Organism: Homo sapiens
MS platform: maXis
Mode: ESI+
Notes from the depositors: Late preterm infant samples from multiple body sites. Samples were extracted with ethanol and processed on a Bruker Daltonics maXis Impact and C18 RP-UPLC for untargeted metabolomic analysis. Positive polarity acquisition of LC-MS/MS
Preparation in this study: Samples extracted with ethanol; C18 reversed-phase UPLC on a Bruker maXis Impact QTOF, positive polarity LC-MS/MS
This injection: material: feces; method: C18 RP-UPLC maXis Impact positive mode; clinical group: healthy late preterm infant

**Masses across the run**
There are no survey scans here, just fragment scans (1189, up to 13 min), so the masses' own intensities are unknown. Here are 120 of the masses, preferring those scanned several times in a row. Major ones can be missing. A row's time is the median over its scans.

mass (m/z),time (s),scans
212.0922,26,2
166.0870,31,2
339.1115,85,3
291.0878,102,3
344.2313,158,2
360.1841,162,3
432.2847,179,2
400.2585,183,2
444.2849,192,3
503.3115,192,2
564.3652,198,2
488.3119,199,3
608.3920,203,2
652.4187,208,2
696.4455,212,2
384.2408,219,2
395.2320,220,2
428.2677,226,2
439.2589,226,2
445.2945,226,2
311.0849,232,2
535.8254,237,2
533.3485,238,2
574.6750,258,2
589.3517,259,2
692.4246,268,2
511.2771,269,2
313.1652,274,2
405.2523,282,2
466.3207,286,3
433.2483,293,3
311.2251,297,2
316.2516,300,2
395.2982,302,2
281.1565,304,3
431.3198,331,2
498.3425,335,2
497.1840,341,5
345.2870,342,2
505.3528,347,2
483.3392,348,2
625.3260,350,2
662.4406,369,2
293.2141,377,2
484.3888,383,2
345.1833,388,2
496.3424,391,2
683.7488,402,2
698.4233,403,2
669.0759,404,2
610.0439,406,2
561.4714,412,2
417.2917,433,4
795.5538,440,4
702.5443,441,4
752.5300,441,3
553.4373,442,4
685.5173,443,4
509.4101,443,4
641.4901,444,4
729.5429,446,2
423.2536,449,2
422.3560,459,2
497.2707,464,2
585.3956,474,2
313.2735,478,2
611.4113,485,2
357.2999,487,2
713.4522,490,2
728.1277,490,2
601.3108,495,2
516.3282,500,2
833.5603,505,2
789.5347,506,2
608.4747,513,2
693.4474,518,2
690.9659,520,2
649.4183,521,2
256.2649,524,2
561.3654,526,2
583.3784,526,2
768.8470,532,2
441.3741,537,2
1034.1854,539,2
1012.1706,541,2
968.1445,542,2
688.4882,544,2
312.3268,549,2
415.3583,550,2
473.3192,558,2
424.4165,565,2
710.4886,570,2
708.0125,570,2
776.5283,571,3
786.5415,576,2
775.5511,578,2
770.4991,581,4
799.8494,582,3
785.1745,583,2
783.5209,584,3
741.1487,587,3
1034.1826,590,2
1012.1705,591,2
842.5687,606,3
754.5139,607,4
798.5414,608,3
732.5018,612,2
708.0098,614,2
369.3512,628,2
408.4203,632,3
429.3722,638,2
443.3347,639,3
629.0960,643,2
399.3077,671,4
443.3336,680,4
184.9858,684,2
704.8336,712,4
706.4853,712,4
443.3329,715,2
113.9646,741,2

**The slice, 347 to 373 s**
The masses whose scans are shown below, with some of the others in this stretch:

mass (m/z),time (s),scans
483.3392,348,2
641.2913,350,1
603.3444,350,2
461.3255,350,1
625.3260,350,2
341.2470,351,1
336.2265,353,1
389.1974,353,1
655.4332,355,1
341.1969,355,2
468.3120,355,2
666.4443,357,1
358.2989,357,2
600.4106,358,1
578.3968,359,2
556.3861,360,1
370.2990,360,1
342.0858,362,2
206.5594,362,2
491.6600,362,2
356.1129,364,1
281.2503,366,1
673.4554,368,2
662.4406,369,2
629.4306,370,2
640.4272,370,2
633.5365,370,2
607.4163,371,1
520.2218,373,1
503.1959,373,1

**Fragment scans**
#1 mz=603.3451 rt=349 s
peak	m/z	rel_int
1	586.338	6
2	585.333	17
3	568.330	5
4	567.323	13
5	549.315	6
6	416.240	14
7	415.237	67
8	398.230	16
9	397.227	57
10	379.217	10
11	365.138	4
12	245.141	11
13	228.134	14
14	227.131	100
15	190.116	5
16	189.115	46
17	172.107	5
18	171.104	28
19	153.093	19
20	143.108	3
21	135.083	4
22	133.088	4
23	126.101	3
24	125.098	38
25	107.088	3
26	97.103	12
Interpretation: Tentative composition C30H51O12+.

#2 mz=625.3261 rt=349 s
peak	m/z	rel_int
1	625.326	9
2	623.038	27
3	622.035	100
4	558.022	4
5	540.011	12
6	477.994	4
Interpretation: Tentative composition C30H50NaO12+. This scan alone may not settle the call. Some main peaks are unassigned, so the spectrum may be mixed.

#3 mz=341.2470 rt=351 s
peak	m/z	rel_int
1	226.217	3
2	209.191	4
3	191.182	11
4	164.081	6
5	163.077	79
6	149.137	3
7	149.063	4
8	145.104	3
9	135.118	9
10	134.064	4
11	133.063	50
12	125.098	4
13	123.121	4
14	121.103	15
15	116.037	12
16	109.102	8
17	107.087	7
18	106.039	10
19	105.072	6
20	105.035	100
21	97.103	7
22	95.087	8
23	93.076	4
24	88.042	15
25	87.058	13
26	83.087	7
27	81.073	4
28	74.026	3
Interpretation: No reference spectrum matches. Ranked ion formulas (unconfirmed): C18H33N2O4+ 0.12. By mass alone: 121.103 C9H13+, 107.087 C8H11+, 97.103 C7H13+, 87.058 C3H7N2O+, 83.087 C6H11+.

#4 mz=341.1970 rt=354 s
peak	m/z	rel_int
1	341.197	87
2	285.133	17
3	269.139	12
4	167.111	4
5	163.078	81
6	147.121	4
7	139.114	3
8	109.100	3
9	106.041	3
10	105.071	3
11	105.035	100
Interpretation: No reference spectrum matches. Ranked ion formulas (unconfirmed): C18H29O6+ 0.74. Top candidate: [M+H]+ of C18H28O6. Losses from the precursor: C4H8 to 285.133.

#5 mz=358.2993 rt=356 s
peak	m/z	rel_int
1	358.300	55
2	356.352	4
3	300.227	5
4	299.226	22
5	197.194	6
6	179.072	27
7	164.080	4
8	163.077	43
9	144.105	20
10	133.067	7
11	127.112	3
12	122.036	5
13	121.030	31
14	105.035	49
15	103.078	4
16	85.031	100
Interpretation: The ion is C20H40NO4+. Confidence 0.93.

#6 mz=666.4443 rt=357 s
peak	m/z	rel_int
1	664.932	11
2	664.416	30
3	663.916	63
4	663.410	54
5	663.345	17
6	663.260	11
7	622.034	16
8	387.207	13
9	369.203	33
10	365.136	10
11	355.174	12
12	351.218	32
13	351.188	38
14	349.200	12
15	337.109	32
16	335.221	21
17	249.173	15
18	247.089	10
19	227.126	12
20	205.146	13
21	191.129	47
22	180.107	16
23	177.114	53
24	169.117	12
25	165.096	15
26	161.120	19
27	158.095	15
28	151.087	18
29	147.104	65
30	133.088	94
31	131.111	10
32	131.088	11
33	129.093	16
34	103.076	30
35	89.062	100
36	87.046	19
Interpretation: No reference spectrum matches. Ranked ion formulas (unconfirmed): C33H64NO12+ 0.15. By mass alone: 89.062 C4H9O2+, 87.046 C4H7O2+. Commonly read as 89.062 (polyethylene glycol unit), though other structures fit.

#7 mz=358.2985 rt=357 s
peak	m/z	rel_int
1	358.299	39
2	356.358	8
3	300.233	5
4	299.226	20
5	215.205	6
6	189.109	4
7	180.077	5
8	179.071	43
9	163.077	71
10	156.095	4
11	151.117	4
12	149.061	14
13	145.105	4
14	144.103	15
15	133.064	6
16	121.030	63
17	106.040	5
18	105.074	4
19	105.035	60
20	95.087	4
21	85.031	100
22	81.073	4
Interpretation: acylcarnitine; CAR 13:0; C20H39NO4; [M+H]+.

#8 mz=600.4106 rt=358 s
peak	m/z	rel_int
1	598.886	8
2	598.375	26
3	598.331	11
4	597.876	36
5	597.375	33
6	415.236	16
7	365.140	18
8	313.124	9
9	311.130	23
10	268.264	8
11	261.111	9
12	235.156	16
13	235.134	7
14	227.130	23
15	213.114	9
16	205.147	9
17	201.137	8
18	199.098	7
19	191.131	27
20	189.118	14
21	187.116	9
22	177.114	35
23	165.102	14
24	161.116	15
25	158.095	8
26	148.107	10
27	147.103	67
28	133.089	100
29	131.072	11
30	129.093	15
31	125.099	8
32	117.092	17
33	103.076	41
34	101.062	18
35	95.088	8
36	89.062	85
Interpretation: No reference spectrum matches. Ranked ion formulas (unconfirmed): C32H58NO9+ 0.15. By mass alone: 89.062 C4H9O2+. Commonly read as 89.062 (polyethylene glycol unit), though other structures fit.

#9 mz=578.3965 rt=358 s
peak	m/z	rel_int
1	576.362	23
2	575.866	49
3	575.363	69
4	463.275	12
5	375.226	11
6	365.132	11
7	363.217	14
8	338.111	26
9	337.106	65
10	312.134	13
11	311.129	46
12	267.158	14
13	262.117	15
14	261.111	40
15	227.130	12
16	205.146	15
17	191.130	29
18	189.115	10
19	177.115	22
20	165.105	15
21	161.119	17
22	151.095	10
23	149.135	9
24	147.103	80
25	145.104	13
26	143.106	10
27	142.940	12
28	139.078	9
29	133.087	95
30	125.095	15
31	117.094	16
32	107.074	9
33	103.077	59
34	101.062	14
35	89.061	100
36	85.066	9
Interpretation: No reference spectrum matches. No formula scored well. By mass alone: 149.135 C11H17+, 101.062 C5H9O2+, 89.061 C4H9O2+. Commonly read as 89.061 (polyethylene glycol unit), though other structures fit.

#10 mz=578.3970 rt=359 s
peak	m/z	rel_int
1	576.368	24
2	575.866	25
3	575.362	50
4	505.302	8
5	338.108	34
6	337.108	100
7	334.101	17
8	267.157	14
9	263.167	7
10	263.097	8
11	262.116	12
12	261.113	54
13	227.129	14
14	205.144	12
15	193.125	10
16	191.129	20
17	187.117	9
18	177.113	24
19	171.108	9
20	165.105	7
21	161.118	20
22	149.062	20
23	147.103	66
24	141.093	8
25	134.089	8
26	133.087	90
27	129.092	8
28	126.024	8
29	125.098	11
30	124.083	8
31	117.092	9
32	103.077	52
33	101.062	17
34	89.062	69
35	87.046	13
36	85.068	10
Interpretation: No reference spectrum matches. No formula scored well. By mass alone: 89.062 C4H9O2+, 87.046 C4H7O2+. Commonly read as 89.062 (polyethylene glycol unit), though other structures fit.

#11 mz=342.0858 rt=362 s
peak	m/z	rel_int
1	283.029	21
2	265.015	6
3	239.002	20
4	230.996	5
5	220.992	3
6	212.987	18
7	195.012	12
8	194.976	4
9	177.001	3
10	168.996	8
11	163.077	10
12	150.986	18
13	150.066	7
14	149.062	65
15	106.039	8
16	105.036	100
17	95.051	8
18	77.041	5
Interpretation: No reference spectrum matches. Ranked ion formulas (unconfirmed): C13H17N3O6P+ 0.18.

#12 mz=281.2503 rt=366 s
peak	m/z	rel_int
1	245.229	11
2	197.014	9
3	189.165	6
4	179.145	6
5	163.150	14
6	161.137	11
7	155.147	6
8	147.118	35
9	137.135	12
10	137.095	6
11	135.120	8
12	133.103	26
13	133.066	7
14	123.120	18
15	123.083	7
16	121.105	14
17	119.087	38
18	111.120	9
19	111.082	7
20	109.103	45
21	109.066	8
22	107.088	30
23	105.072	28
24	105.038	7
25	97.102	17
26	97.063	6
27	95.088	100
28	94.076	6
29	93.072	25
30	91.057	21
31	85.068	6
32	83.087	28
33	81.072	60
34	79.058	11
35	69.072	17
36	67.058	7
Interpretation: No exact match. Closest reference: FA 20:2 ([M+H]+ 309.2788), shifted by -28.0313 (-C2H4). 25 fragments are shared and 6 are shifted. That gives C18H32O2 ([M+H]+). Most simply C2H4 fewer (chain two carbons shorter), position undetermined. The formula is firmer than the structure.

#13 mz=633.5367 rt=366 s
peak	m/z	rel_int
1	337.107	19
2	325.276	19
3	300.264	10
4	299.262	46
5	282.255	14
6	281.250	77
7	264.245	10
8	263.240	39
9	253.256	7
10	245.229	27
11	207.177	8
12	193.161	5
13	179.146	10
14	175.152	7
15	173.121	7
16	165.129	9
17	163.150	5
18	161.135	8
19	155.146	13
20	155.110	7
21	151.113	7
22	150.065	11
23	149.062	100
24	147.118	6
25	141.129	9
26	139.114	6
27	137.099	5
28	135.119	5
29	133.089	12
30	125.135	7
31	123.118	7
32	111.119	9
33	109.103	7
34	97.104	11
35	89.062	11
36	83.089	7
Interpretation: Tentative composition C36H73O8+. This scan alone may not settle the call. Confidence 0.88.

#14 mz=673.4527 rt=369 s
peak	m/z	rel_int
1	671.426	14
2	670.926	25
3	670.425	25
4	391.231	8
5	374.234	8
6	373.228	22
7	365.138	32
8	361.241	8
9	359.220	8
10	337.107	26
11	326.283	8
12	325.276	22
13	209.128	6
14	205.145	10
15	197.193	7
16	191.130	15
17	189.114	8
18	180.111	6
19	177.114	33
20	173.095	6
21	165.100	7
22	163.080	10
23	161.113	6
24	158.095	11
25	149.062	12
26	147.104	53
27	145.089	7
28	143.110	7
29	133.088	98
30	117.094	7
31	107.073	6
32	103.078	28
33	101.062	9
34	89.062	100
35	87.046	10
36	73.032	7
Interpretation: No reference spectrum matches. No formula scored well. By mass alone: 143.110 C8H15O2+, 89.062 C4H9O2+, 87.046 C4H7O2+. Commonly read as 89.062 (polyethylene glycol unit), though other structures fit.

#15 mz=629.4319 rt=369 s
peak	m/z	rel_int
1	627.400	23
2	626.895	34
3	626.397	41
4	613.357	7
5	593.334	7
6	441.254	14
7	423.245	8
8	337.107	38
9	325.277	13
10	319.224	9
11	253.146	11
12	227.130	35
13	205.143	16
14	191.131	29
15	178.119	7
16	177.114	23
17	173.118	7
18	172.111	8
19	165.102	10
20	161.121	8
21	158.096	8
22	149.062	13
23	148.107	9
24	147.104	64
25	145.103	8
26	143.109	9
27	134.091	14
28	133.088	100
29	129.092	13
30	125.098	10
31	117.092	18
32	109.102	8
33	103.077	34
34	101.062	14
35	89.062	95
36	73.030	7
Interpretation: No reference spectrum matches. No formula scored well. By mass alone: 101.062 C5H9O2+, 89.062 C4H9O2+, 73.030 C3H5O2+. Commonly read as 89.062 (polyethylene glycol unit), though other structures fit.

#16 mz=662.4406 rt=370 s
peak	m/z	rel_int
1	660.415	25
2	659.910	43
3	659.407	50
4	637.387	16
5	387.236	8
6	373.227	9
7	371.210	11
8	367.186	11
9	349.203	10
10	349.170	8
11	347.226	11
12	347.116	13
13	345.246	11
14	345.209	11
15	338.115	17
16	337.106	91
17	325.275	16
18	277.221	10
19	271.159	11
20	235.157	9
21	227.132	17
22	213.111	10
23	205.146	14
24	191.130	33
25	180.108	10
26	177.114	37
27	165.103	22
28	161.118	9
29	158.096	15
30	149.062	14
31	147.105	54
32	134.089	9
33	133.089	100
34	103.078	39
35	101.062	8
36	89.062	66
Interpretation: Tentative composition C30H64NO14+. This spectrum alone may not be enough to confirm it. Confidence 0.57.

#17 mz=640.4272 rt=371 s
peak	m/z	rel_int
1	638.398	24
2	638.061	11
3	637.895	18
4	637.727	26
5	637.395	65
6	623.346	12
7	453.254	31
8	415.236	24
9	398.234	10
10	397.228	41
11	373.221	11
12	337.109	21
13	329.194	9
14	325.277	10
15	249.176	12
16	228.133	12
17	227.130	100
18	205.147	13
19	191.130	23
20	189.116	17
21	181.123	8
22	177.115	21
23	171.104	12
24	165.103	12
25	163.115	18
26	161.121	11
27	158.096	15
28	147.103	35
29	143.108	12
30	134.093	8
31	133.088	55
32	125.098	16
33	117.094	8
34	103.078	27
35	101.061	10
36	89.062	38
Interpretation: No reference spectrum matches. No formula scored well. By mass alone: 103.078 C5H11O2+, 89.062 C4H9O2+. Commonly read as 89.062 (polyethylene glycol unit), though other structures fit.

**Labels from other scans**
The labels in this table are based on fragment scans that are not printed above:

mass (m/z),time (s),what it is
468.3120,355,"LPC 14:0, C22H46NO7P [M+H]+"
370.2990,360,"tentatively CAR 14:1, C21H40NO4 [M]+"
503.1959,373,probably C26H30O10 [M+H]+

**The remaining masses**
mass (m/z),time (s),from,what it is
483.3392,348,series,"probably an ethoxylated polymer, one of a series 44.026 Da apart in neutral mass"
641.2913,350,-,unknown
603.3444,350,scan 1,tentatively C30H51O12+
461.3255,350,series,"probably an ethoxylated polymer, one of a series 44.026 Da apart in neutral mass"
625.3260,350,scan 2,tentatively C30H50NaO12+ (the spectrum may be mixed)
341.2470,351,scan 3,unknown
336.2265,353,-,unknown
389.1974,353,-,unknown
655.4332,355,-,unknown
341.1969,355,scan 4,unknown
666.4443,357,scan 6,unknown
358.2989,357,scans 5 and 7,"CAR 13:0, C20H39NO4 [M+H]+"
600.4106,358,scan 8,unknown
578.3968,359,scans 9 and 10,unknown
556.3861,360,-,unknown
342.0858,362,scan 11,unknown
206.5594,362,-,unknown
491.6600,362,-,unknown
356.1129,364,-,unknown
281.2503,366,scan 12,probably C18H32O2 [M+H]+
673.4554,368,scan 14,unknown
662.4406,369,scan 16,tentatively C30H64NO14+
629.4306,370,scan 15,unknown
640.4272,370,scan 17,unknown
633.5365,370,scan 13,tentatively C36H73O8+
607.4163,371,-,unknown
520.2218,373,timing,probably [M+NH4]+ of the molecule that gives 503.1959 (C26H30O10)

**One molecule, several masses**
- At 373 s, 2 masses probably come from one molecule, C26H30O10: 503.1959 [M+H]+ and 520.2218 [M+NH4]+.